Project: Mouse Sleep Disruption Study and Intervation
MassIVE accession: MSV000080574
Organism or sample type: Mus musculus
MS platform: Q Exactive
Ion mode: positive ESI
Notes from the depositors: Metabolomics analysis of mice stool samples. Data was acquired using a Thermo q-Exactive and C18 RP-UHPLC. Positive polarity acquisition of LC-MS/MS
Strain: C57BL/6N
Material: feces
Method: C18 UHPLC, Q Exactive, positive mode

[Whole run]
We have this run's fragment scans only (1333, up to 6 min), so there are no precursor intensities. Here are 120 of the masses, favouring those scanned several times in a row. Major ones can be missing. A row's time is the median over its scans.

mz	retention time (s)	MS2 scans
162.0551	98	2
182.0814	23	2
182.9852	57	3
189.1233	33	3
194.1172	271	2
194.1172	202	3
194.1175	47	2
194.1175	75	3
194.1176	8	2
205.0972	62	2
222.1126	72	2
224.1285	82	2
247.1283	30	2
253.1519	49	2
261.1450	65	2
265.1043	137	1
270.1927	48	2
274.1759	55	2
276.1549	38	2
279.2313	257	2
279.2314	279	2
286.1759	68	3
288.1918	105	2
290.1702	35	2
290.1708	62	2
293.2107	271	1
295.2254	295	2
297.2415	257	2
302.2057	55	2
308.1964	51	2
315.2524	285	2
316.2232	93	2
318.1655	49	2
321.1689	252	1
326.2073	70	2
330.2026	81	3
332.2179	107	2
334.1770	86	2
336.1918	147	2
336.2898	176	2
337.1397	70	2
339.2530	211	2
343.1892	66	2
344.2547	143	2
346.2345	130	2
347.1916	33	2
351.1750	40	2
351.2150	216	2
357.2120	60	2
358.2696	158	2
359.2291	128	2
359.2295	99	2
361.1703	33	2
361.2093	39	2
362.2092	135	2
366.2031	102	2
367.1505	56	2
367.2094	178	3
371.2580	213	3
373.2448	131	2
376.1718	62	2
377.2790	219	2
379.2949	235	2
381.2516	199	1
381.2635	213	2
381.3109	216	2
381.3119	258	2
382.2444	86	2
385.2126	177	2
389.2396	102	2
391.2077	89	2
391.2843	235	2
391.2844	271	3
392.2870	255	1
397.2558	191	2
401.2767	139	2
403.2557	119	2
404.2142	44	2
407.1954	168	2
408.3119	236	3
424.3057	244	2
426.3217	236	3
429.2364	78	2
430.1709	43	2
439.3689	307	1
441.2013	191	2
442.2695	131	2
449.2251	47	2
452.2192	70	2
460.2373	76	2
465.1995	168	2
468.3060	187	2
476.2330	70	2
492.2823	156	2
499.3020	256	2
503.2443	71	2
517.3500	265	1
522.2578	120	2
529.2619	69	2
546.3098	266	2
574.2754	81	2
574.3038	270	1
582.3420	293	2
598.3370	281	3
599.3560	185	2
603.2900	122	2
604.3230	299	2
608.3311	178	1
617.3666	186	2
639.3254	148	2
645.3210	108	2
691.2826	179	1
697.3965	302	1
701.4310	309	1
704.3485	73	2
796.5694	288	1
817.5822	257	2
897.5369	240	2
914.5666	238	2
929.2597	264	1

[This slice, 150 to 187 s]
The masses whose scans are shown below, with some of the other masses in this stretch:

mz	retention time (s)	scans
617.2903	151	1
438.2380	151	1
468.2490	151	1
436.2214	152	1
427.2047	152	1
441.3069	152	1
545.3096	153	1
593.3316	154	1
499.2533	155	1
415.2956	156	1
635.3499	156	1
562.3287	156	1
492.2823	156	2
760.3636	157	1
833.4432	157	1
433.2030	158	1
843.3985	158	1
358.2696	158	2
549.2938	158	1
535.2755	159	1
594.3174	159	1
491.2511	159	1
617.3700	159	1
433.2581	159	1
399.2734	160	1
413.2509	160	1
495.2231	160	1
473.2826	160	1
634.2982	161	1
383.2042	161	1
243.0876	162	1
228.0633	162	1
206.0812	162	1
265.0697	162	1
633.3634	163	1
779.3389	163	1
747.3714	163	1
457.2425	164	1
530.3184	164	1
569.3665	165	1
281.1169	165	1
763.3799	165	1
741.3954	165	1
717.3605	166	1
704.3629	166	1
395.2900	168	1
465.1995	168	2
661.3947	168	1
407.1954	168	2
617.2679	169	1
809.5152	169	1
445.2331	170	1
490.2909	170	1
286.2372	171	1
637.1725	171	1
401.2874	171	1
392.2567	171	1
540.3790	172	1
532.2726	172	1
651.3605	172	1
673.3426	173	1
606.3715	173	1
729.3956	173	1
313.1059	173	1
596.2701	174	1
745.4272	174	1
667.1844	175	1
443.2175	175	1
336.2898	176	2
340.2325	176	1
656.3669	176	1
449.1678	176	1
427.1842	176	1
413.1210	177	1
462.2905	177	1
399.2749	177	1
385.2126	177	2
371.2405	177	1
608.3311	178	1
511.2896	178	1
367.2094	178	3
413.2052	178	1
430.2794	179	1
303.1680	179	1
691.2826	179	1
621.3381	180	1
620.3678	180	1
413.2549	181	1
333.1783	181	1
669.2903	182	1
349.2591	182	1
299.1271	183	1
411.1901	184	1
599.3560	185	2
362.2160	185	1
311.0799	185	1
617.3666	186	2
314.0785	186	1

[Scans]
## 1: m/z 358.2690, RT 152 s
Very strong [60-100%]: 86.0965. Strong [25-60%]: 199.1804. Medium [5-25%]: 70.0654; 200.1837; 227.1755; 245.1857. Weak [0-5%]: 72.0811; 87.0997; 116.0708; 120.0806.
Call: Likely formula C18H35N3O4 ([M+H]+, ion C18H36N3O4+). Confidence 0.98.
Peak assignments:
m/z 245.1857 C12H25N2O3+ (C6H11NO lost)
m/z 227.1755 C12H23N2O2+ (C6H13NO2 lost)
m/z 199.1804 C11H23N2O+ (C7H13NO3 lost)
m/z 86.0965 C5H12N+
m/z 72.0811 C4H10N+
m/z 70.0654 C4H8N+
Possible structures for C18H35N3O4 [M+H]+ (probability):
Leu-leu-leu, CC(C)CC(N)C(=O)NC(CC(C)C)C(=O)NC(CC(C)C)C(=O)O (0.15)
Ile-Ile-Ile, CCC(C)C(N)C(=O)NC(C(=O)NC(C(=O)O)C(C)CC)C(C)CC (0.04)
none of these (0.81)

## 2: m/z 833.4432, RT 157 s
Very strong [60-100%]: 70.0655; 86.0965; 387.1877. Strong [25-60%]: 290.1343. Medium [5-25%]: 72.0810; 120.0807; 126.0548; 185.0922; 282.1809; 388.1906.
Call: Small ions: 86.0965 C5H12N+, 72.0810 C4H10N+, 70.0655 C4H8N+.

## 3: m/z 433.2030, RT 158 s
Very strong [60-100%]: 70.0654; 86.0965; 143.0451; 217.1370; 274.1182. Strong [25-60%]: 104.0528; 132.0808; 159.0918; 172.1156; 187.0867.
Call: Small ions: 159.0918 C10H11N2+, 143.0451 C5H7N2O3+, 132.0808 C9H10N+, 86.0965 C5H12N+, 70.0654 C4H8N+.

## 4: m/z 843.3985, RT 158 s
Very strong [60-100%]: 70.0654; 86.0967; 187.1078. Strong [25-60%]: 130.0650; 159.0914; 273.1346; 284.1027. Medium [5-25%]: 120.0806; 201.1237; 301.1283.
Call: Small ions: 159.0914 C10H11N2+, 130.0650 C9H8N+, 86.0967 C5H12N+, 70.0654 C4H8N+.

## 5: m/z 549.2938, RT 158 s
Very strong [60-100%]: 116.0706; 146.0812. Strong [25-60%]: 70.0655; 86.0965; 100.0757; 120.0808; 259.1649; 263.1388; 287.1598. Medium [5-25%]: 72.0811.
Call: Likely formula C27H40N4O8 ([M+H]+, ion C27H41N4O8+). Confidence 0.72.
Peak assignments:
m/z 287.1598 C13H23N2O5+
m/z 263.1388 C14H19N2O3+
m/z 259.1649 C12H23N2O4+
m/z 146.0812 C6H12NO3+
m/z 116.0706 C5H10NO2+
m/z 100.0757 C5H10NO+
m/z 86.0965 C5H12N+
m/z 72.0811 C4H10N+
m/z 70.0655 C4H8N+

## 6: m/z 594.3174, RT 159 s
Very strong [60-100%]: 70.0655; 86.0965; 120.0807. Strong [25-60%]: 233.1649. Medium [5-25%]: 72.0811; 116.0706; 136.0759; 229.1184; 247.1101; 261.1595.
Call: Small ions: 136.0759 C8H10NO+, 116.0706 C5H10NO2+, 86.0965 C5H12N+, 72.0811 C4H10N+, 70.0655 C4H8N+.

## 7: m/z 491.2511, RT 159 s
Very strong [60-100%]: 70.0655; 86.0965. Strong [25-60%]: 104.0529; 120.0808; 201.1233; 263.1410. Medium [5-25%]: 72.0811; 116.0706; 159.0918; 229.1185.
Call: Best ion formula, uncertain: C24H35N4O7+. Confidence 0.86.
Peak assignments:
m/z 263.1410 C17H17N3+•
m/z 229.1185 C10H17N2O4+
m/z 201.1233 C9H17N2O3+
m/z 159.0918 C10H11N2+
m/z 116.0706 C5H10NO2+
m/z 86.0965 C5H12N+
m/z 72.0811 C4H10N+
m/z 70.0655 C4H8N+

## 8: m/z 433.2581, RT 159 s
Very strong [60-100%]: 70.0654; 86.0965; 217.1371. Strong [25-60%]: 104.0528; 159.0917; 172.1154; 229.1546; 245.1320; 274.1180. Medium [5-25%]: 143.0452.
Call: Small ions: 159.0917 C10H11N2+, 143.0452 C5H7N2O3+, 86.0965 C5H12N+, 70.0654 C4H8N+.

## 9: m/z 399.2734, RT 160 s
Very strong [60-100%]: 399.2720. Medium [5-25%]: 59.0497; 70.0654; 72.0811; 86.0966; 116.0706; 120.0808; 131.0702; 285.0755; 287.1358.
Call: Small ions: 116.0706 C5H10NO2+, 86.0966 C5H12N+, 72.0811 C4H10N+, 70.0654 C4H8N+, 59.0497 C3H7O+.

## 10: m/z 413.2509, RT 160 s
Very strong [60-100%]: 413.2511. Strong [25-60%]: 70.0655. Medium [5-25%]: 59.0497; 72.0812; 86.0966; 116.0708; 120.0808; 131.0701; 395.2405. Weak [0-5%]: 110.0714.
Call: Mass differences fit H2O to 395.2405. Small ions: 116.0708 C5H10NO2+, 86.0966 C5H12N+, 72.0812 C4H10N+, 70.0655 C4H8N+, 59.0497 C3H7O+.

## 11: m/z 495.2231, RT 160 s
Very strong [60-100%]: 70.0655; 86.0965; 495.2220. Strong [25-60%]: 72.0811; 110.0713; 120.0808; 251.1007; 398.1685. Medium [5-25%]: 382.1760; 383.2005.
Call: Likely formula C24H32N4O6 ([M+Na]+, ion C24H32N4NaO6+). Confidence 0.77.
Peak assignments:
m/z 495.2220 precursor
m/z 398.1685 C19H25N3NaO5+ (C5H7NO lost)
m/z 251.1007 C10H16N2NaO4+
m/z 110.0713 C5H8N3+
m/z 86.0965 C5H12N+
m/z 72.0811 C4H10N+
m/z 70.0655 C4H8N+
Possible structures for C24H32N4O6 [M+Na]+ (probability):
CC(=O)NC(C)C(=O)N1CCCC1C(=O)NC(Cc1ccccc1)C(=O)N1CCCC1C(=O)O (in silico) (0.12)
none of these (0.88)

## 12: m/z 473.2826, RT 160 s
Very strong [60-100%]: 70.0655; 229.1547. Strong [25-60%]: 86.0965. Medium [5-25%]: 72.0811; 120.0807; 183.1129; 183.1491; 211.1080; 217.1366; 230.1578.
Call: Tentative formulas, best first: C27H41N2O3S+ 0.23. Small ions: 86.0965 C5H12N+, 72.0811 C4H10N+, 70.0655 C4H8N+.

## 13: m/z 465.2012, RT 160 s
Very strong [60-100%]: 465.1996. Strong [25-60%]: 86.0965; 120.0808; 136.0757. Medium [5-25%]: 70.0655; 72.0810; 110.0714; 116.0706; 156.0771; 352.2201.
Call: Best ion formula, uncertain: C24H30N2NaO6+. This ion alone may not settle the call. Confidence 0.66.
Peak assignments:
m/z 465.1996 precursor
m/z 136.0757 C8H10NO+
m/z 116.0706 C5H10NO2+
m/z 86.0965 C5H12N+
m/z 72.0810 C4H10N+
m/z 70.0655 C4H8N+

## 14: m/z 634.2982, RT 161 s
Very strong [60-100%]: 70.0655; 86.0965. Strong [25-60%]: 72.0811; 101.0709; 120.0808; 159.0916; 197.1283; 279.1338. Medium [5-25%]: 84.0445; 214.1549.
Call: Small ions: 159.0916 C10H11N2+, 101.0709 C4H9N2O+, 86.0965 C5H12N+, 84.0445 C4H6NO+, 72.0811 C4H10N+, 70.0655 C4H8N+.

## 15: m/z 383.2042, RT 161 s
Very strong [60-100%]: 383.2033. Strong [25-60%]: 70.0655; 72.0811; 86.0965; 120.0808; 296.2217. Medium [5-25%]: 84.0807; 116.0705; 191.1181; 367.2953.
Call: Small ions: 116.0705 C5H10NO2+, 86.0965 C5H12N+, 84.0807 C5H10N+, 72.0811 C4H10N+, 70.0655 C4H8N+.

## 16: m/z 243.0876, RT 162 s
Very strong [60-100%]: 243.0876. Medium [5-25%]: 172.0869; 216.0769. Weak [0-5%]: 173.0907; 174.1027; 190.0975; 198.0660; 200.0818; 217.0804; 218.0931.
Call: Neutral formula C12H10N4O2 ([M+H]+); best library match lumichrome, SMILES c12cc(C)c(C)cc1nc1c(=O)[nH]c(=O)[nH]c1n2.
Peak assignments:
m/z 243.0876 precursor
m/z 216.0769 C11H10N3O2+ (HCN lost)
m/z 200.0818 C11H10N3O+ (HNCO lost)
m/z 198.0660 C11H8N3O+ (CH3NO lost)
m/z 172.0869 C10H10N3+ (C2HNO2 lost)

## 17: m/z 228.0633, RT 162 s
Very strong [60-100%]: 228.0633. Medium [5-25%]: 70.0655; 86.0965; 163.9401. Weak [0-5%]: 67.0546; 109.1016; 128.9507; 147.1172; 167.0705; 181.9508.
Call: Probably not a sample metabolite as such: iron adduct ion, FeC4H18N3O4+. A better scan would help confirm this. Confidence 0.75.

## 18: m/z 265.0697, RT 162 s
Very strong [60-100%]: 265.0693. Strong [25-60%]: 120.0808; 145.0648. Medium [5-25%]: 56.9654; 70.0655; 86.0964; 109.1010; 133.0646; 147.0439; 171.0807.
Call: Appears at about the same time as scan 16, and together they fit one molecule, C12H10N4O2, as [M+H]+ there and [M+Na]+ here. The ion is then C12H10N4NaO2+.

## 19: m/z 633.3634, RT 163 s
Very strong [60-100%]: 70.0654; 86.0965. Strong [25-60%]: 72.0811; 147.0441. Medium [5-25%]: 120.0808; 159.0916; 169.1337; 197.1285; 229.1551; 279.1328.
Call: Best ion formula, uncertain: C31H49N6O8+. A better scan would help confirm this. Confidence 0.72.
Peak assignments:
m/z 229.1551 C11H21N2O3+
m/z 197.1285 C10H17N2O2+
m/z 169.1337 C9H17N2O+
m/z 159.0916 C10H11N2+
m/z 147.0441 C9H7O2+
m/z 86.0965 C5H12N+
m/z 72.0811 C4H10N+
m/z 70.0654 C4H8N+
Possible structures for C31H48N6O8 [M+H]+ (probability):
CC(C)C(NC(=O)C(NC(=O)C(NC(=O)C1CCCN1C(=O)C(Cc1ccc(O)cc1)NC(=O)CN)C(C)C)C(C)C)C(=O)O (in silico) (0.14)
none of these (0.86)

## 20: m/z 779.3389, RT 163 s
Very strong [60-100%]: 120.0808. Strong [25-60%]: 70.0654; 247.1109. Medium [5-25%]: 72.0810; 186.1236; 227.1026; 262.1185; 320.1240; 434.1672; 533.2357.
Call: Best ion formula, uncertain: C34H51N8O11S+. Confidence 0.74.
Peak assignments:
m/z 262.1185 C13H16N3O3+
m/z 186.1236 C8H16N3O2+
m/z 72.0810 C4H10N+
m/z 70.0654 C4H8N+

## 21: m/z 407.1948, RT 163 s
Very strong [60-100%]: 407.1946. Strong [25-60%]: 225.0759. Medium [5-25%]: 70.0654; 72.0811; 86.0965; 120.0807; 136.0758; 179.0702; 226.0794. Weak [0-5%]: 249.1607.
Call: Best ion formula, uncertain: C22H28N2NaO4+. This ion alone may not settle the call. Confidence 0.61.
Peak assignments:
m/z 407.1946 precursor
m/z 225.0759 C12H12NNaO2+•
m/z 179.0702 C10H11O3+
m/z 136.0758 C8H10NO+
m/z 86.0965 C5H12N+
m/z 72.0811 C4H10N+
m/z 70.0654 C4H8N+

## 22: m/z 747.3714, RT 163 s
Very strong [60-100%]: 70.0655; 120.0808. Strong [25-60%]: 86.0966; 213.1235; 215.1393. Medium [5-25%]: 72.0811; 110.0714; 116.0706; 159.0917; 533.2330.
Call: Small ions: 159.0917 C10H11N2+, 116.0706 C5H10NO2+, 86.0966 C5H12N+, 72.0811 C4H10N+, 70.0655 C4H8N+.

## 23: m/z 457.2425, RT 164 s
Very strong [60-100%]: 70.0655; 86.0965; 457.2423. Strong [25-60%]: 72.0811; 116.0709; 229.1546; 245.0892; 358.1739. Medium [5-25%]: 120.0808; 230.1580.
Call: Likely formula C22H34N4O5 ([M+Na]+, ion C22H34N4NaO5+). This ion alone may not settle the call. Confidence 0.74.
Peak assignments:
m/z 457.2423 precursor
m/z 358.1739 C17H25N3NaO4+ (C5H9NO lost)
m/z 229.1546 C11H21N2O3+
m/z 116.0709 C5H10NO2+
m/z 86.0965 C5H12N+
m/z 72.0811 C4H10N+
m/z 70.0655 C4H8N+

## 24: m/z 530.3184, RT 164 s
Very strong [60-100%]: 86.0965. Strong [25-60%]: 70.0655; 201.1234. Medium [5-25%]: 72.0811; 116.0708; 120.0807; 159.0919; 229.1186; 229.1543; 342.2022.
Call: Likely formula C24H43N5O8 ([M+H]+, ion C24H44N5O8+). A better scan would help confirm this. Confidence 0.78.
Peak assignments:
m/z 342.2022 C16H28N3O5+ (C8H16N2O3 lost)
m/z 229.1543 C11H21N2O3+
m/z 229.1186 C10H17N2O4+
m/z 201.1234 C9H17N2O3+
m/z 159.0919 C10H11N2+
m/z 116.0708 C5H10NO2+
m/z 86.0965 C5H12N+
m/z 72.0811 C4H10N+
m/z 70.0655 C4H8N+

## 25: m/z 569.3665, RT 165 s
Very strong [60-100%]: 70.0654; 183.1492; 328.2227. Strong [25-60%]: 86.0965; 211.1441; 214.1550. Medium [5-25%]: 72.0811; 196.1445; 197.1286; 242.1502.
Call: Likely formula C27H48N6O7 ([M+H]+, ion C27H49N6O7+). Confidence 0.87.
Peak assignments:
m/z 328.2227 C16H30N3O4+
m/z 242.1502 C11H20N3O3+
m/z 214.1550 C10H20N3O2+
m/z 211.1441 C11H19N2O2+
m/z 197.1286 C10H17N2O2+
m/z 196.1445 C10H18N3O+
m/z 183.1492 C10H19N2O+
m/z 86.0965 C5H12N+
m/z 72.0811 C4H10N+
m/z 70.0654 C4H8N+

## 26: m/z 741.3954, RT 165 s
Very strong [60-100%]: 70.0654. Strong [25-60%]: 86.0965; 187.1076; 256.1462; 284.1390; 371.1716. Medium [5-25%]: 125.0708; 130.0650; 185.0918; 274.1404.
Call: Likely formula C36H52N8O9 ([M+H]+, ion C36H53N8O9+). Confidence 0.98. Class: Polypeptides.
Peak assignments:
m/z 284.1390 C16H18N3O2+
m/z 256.1462 C17H20O2+•
m/z 187.1076 C8H15N2O3+
m/z 185.0918 C8H13N2O3+
m/z 130.0650 C9H8N+
m/z 125.0708 C6H9N2O+
m/z 86.0965 C5H12N+
m/z 70.0654 C4H8N+

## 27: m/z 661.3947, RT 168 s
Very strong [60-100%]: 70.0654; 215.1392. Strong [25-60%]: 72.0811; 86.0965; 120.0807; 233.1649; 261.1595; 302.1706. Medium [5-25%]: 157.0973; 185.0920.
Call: Likely formula C33H52N6O8 ([M+H]+, ion C33H53N6O8+). Confidence 0.99. Class: Polypeptides.
Peak assignments:
m/z 302.1706 C13H24N3O5+
m/z 261.1595 C15H21N2O2+
m/z 233.1649 C14H21N2O+
m/z 215.1392 C10H19N2O3+
m/z 185.0920 C8H13N2O3+
m/z 157.0973 C7H13N2O2+
m/z 86.0965 C5H12N+
m/z 72.0811 C4H10N+
m/z 70.0654 C4H8N+
Possible structures for C33H52N6O8 [M+H]+ (probability):
CC(C)CC(NC(=O)C(N)Cc1ccccc1)C(=O)NC(C(=O)NC(CO)C(=O)N1CCCC1C(=O)NC(C(=O)O)C(C)C)C(C)C (in silico) (0.14)
none of these (0.86)

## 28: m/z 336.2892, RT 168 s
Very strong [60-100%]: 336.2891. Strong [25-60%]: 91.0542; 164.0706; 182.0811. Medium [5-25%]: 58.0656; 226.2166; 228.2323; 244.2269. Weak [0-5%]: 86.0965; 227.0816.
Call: Ion formula C21H38NO2+; adduct and structure open. Confidence 0.92.
Peak assignments:
m/z 336.2891 precursor
m/z 244.2269 C14H30NO2+ (C7H8 lost)
m/z 228.2323 C14H30NO+ (C7H8O lost)
m/z 226.2166 C14H28NO+ (C7H10O lost)
m/z 91.0542 C7H7+
m/z 86.0965 C5H12N+
m/z 58.0656 C3H8N+

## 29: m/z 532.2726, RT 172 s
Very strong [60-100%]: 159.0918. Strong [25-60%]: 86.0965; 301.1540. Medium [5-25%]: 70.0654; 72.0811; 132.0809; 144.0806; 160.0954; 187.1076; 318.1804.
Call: Likely formula C26H37N5O7 ([M+H]+, ion C26H38N5O7+). Confidence 0.90. Class: Polypeptides.
Peak assignments:
m/z 318.1804 C17H24N3O3+
m/z 301.1540 C17H21N2O3+
m/z 187.1076 C8H15N2O3+
m/z 159.0918 C10H11N2+
m/z 144.0806 C10H10N+
m/z 132.0809 C9H10N+
m/z 86.0965 C5H12N+
m/z 72.0811 C4H10N+
m/z 70.0654 C4H8N+
Possible structures for C26H37N5O7 [M+H]+ (probability):
CCC(C)C(NC(=O)C(Cc1c[nH]c2ccccc12)NC(=O)C(CC(=O)O)NC(=O)C(N)C(C)C)C(=O)O (in silico) (0.08)
CC(C)CC(NC(=O)C(Cc1c[nH]c2ccccc12)NC(=O)C(CC(=O)O)NC(=O)C(N)C(C)C)C(=O)O (in silico) (0.04)
none of these (0.88)

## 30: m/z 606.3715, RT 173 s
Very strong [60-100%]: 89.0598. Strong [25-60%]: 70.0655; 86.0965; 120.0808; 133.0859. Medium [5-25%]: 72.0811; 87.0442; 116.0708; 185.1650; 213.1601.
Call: Small ions: 116.0708 C5H10NO2+, 89.0598 C4H9O2+, 87.0442 C4H7O2+, 86.0965 C5H12N+, 72.0811 C4H10N+, 70.0655 C4H8N+.

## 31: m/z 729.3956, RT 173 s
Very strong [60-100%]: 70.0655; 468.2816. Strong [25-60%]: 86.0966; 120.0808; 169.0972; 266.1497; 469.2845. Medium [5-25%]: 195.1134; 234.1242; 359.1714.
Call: Likely formula C35H52N8O9 ([M+H]+, ion C35H53N8O9+). Confidence 0.91.
Peak assignments:
m/z 468.2816 C22H38N5O6+
m/z 266.1497 C13H20N3O3+
m/z 234.1242 C12H16N3O2+
m/z 195.1134 C10H15N2O2+
m/z 169.0972 C8H13N2O2+
m/z 86.0966 C5H12N+
m/z 70.0655 C4H8N+
Possible structures for C35H52N8O9 [M+H]+ (probability):
CC(C)CC(NC(=O)C(C)NC(=O)C1CCCN1C(=O)C1CCCN1C(=O)C(Cc1ccccc1)NC(=O)C(N)CC(N)=O)C(=O)NC(C)C(=O)O (in silico) (0.19)
none of these (0.81)

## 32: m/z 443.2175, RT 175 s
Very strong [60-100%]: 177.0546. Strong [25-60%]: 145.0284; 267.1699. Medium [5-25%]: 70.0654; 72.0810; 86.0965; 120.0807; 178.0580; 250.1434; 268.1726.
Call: Ion formula C24H31N2O6+; adduct and structure open. Confidence 0.98. Class: Cinnamic acids and derivatives.
Peak assignments:
m/z 267.1699 C14H23N2O3+ (C10H8O3 lost)
m/z 250.1434 C14H20NO3+ (C10H11NO3 lost)
m/z 177.0546 C10H9O3+
m/z 145.0284 C9H5O2+
m/z 86.0965 C5H12N+
m/z 72.0810 C4H10N+
m/z 70.0654 C4H8N+

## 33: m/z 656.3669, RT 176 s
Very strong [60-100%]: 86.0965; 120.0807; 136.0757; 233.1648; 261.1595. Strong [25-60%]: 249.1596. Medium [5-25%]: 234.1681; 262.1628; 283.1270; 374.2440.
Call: Likely formula C34H49N5O8 ([M+H]+, ion C34H50N5O8+). Confidence 0.99.
Peak assignments:
m/z 374.2440 C21H32N3O3+
m/z 261.1595 C15H21N2O2+
m/z 249.1596 C14H21N2O2+
m/z 233.1648 C14H21N2O+
m/z 136.0757 C8H10NO+
m/z 86.0965 C5H12N+
Possible structures for C34H49N5O8 [M+H]+ (probability):
CC(C)CC(NC(=O)C(N)Cc1ccccc1)C(=O)NC(CC(C)C)C(=O)NC(Cc1ccc(O)cc1)C(=O)NC(C(=O)O)C(C)O (in silico) (0.11)
none of these (0.89)

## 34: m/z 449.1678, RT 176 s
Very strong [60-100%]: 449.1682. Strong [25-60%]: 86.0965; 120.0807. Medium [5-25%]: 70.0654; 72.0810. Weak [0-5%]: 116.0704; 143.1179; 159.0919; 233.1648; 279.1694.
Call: Likely formula C23H26N2O6 ([M+Na]+, ion C23H26N2NaO6+). This ion alone may not settle the call. Confidence 0.93.
Peak assignments:
m/z 449.1682 precursor
m/z 233.1648 C14H21N2O+
m/z 159.0919 C10H11N2+
m/z 143.1179 C7H15N2O+
m/z 116.0704 C5H10NO2+
m/z 86.0965 C5H12N+
m/z 72.0810 C4H10N+
m/z 70.0654 C4H8N+

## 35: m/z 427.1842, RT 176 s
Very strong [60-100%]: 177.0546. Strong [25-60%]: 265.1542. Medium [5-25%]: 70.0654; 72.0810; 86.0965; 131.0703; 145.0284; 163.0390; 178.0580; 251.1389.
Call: Elutes with scan 34, and together they fit one molecule, C23H26N2O6, as [M+Na]+ there and [M+H]+ here. That would make the ion C23H27N2O6+.
Peak assignments:
m/z 265.1542 C14H21N2O3+ (C9H6O3 lost)
m/z 251.1389 C13H19N2O3+ (C10H8O3 lost)
m/z 177.0546 C10H9O3+
m/z 163.0390 C9H7O3+
m/z 145.0284 C9H5O2+
m/z 131.0703 C6H11O3+
m/z 86.0965 C5H12N+
m/z 72.0810 C4H10N+
m/z 70.0654 C4H8N+
Possible structures for C23H26N2O6 [M+H]+ (probability):
COc1cc(C=CC(=O)NCCCCNC(=O)C=Cc2ccc(O)c(O)c2)ccc1O (in silico) (0.20)
none of these (0.80)

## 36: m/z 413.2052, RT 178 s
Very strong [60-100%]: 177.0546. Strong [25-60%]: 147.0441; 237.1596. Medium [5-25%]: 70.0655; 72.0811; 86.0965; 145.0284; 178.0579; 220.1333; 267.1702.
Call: Likely formula C23H28N2O5 ([M+H]+, ion C23H29N2O5+). Confidence 0.98.
Peak assignments:
m/z 267.1702 C14H23N2O3+ (C9H6O2 lost)
m/z 237.1596 C13H21N2O2+ (C10H8O3 lost)
m/z 220.1333 C13H18NO2+ (C10H11NO3 lost)
m/z 177.0546 C10H9O3+
m/z 147.0441 C9H7O2+
m/z 145.0284 C9H5O2+
m/z 86.0965 C5H12N+
m/z 72.0811 C4H10N+
m/z 70.0655 C4H8N+
Possible structures for C23H28N2O5 [M+H]+ (probability):
COc1cc(C=CC(=O)NCCCCNC(=O)CCc2ccc(O)cc2)ccc1O (in silico) (0.16)
none of these (0.84)

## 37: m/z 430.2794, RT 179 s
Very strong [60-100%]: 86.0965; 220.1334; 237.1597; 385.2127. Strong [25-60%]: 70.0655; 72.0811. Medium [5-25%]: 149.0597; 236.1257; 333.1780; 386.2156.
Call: Small ions: 86.0965 C5H12N+, 72.0811 C4H10N+, 70.0655 C4H8N+.

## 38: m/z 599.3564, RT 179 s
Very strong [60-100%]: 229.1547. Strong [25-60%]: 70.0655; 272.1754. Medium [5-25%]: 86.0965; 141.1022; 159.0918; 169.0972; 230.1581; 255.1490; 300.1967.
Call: Likely formula C31H46N6O6 ([M+H]+, ion C31H47N6O6+). Confidence 0.98. Class: Polypeptides.
Peak assignments:
m/z 300.1967 C19H26NO2+
m/z 272.1754 C16H22N3O+
m/z 255.1490 C16H19N2O+
m/z 229.1547 C11H21N2O3+
m/z 169.0972 C8H13N2O2+
m/z 159.0918 C10H11N2+
m/z 141.1022 C7H13N2O+
m/z 86.0965 C5H12N+
m/z 70.0655 C4H8N+

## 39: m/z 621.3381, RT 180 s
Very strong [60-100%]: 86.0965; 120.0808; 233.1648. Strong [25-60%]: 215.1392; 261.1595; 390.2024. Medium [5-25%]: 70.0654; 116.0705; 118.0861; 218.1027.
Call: Elutes with scan 38, and the two masses fit one molecule, C31H46N6O6, as [M+H]+ there and [M+Na]+ here. That would make the ion C31H46N6NaO6+.
Peak assignments:
m/z 261.1595 C15H21N2O2+
m/z 233.1648 C14H21N2O+
m/z 215.1392 C10H19N2O3+
m/z 118.0861 C5H12NO2+
m/z 116.0705 C5H10NO2+
m/z 86.0965 C5H12N+
m/z 70.0654 C4H8N+

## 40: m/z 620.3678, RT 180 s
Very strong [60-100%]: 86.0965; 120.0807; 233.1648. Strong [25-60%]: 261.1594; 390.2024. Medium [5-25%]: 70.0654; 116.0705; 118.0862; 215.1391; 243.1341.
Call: Likely formula C31H49N5O8 ([M+H]+, ion C31H50N5O8+). Confidence 0.99.
Peak assignments:
m/z 390.2024 C20H28N3O5+
m/z 261.1594 C15H21N2O2+
m/z 243.1341 C11H19N2O4+
m/z 233.1648 C14H21N2O+
m/z 215.1391 C10H19N2O3+
m/z 118.0862 C5H12NO2+
m/z 116.0705 C5H10NO2+
m/z 86.0965 C5H12N+
m/z 70.0654 C4H8N+
Possible structures for C31H49N5O8 [M+H]+ (probability):
CCC(C)C(NC(=O)C(N)Cc1ccccc1)C(=O)NC(CCC(=O)O)C(=O)NC(C(=O)NC(C(=O)O)C(C)C)C(C)CC (in silico) (0.11)
CC(C)CC(NC(=O)C(N)Cc1ccccc1)C(=O)NC(CCC(=O)O)C(=O)NC(CC(C)C)C(=O)NC(C(=O)O)C(C)C (in silico) (0.03)
CCC(C)C(NC(=O)C(CCC(=O)O)NC(=O)C(CC(C)C)NC(=O)C(N)Cc1ccccc1)C(=O)NC(C(=O)O)C(C)C (in silico) (0.03)
none of these (0.83)

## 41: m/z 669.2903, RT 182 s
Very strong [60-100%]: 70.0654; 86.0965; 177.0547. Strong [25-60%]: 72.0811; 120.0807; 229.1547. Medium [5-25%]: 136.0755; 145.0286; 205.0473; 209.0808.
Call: Small ions: 86.0965 C5H12N+, 72.0811 C4H10N+, 70.0654 C4H8N+.

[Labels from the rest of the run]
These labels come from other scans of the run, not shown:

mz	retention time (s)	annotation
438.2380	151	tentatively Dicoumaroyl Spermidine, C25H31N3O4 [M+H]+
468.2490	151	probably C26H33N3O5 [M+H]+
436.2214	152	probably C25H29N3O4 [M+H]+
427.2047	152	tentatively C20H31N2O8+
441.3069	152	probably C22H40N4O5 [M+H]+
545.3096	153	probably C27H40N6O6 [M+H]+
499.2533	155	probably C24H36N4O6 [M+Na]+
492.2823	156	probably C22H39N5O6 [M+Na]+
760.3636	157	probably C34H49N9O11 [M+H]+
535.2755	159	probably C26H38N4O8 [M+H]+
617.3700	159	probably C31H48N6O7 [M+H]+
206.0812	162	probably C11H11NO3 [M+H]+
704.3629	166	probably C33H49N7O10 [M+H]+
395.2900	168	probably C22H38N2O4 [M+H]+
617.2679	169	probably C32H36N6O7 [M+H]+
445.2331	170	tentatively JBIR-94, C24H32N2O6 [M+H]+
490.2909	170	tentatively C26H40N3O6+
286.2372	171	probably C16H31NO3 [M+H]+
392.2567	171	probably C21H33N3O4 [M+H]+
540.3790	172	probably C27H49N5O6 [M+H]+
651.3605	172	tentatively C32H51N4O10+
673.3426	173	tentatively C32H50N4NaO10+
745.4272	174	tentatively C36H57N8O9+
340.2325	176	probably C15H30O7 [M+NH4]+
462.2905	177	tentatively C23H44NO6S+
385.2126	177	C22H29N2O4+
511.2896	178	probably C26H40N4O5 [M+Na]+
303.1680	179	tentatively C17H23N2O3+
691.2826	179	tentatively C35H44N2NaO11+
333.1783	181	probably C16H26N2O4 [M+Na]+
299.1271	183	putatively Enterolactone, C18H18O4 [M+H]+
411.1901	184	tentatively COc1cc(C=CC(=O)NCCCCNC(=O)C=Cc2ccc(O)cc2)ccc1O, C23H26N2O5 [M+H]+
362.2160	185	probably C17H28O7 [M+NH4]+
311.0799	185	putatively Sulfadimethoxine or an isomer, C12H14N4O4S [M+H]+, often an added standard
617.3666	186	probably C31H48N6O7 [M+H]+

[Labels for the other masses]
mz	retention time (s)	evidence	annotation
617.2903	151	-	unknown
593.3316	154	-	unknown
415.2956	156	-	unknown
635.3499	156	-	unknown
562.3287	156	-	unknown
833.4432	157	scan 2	unknown
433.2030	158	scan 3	unknown
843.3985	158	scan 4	unknown
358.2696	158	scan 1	probably C18H35N3O4 [M+H]+
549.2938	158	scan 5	probably C27H40N4O8 [M+H]+
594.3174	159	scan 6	unknown
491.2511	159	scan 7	tentatively C24H35N4O7+
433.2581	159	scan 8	unknown
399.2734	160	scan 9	unknown
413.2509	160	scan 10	unknown
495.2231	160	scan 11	probably C24H32N4O6 [M+Na]+
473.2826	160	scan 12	unknown
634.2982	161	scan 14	unknown
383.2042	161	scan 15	unknown
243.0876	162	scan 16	putatively lumichrome, C12H10N4O2 [M+H]+
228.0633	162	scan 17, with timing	probably [M+Na]+ of the molecule that gives 206.0812 (C11H11NO3)
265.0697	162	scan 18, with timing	probably [M+Na]+ of the molecule that gives 243.0876 (putatively lumichrome)
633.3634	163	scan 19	tentatively C31H49N6O8+
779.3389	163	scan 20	tentatively C34H51N8O11S+
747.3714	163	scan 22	unknown
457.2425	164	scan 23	probably C22H34N4O5 [M+Na]+
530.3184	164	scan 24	probably C24H43N5O8 [M+H]+
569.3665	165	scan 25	probably C27H48N6O7 [M+H]+
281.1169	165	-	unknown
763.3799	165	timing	probably [M+Na]+ of the molecule that gives 741.3954 (C36H52N8O9)
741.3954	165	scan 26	probably C36H52N8O9 [M+H]+
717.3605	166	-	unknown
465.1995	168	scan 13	tentatively C24H30N2NaO6+
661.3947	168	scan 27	probably C33H52N6O8 [M+H]+
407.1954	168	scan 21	tentatively C22H28N2NaO4+
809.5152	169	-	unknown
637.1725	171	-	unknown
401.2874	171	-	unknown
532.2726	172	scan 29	probably C26H37N5O7 [M+H]+
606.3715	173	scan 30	unknown
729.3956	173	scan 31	probably C35H52N8O9 [M+H]+
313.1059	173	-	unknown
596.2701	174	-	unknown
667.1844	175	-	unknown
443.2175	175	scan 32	C24H31N2O6+
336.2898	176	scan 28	C21H38NO2+
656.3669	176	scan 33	probably C34H49N5O8 [M+H]+
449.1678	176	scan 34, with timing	probably [M+Na]+ of the molecule that gives 427.1842 (C23H26N2O6)
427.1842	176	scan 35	probably C23H26N2O6 [M+H]+
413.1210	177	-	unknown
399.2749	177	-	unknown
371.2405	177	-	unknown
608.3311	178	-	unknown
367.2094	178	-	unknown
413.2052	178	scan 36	probably C23H28N2O5 [M+H]+
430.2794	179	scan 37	unknown
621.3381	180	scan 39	probably C31H46N6O6 [M+Na]+
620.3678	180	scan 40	probably C31H49N5O8 [M+H]+
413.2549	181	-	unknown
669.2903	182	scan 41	unknown
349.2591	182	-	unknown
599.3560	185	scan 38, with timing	probably [M+H]+ of the molecule that gives 621.3381 (C31H46N6O6)
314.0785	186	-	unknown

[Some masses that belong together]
- At 162 s, 2 masses probably come from one molecule, putatively lumichrome (C12H10N4O2): 243.0876 [M+H]+ and 265.0697 [M+Na]+.
- At 162 s, 2 masses probably come from one molecule, C11H11NO3: 206.0812 [M+H]+ and 228.0633 [M+Na]+.
- At 165 s, 2 masses probably come from one molecule, C36H52N8O9: 741.3954 [M+H]+ and 763.3799 [M+Na]+.
- At 176 s, 2 masses probably come from one molecule, C23H26N2O6: 427.1842 [M+H]+ and 449.1678 [M+Na]+.
- At 180 s, 2 masses probably come from one molecule, C31H46N6O6: 621.3381 [M+Na]+ and 599.3560 [M+H]+.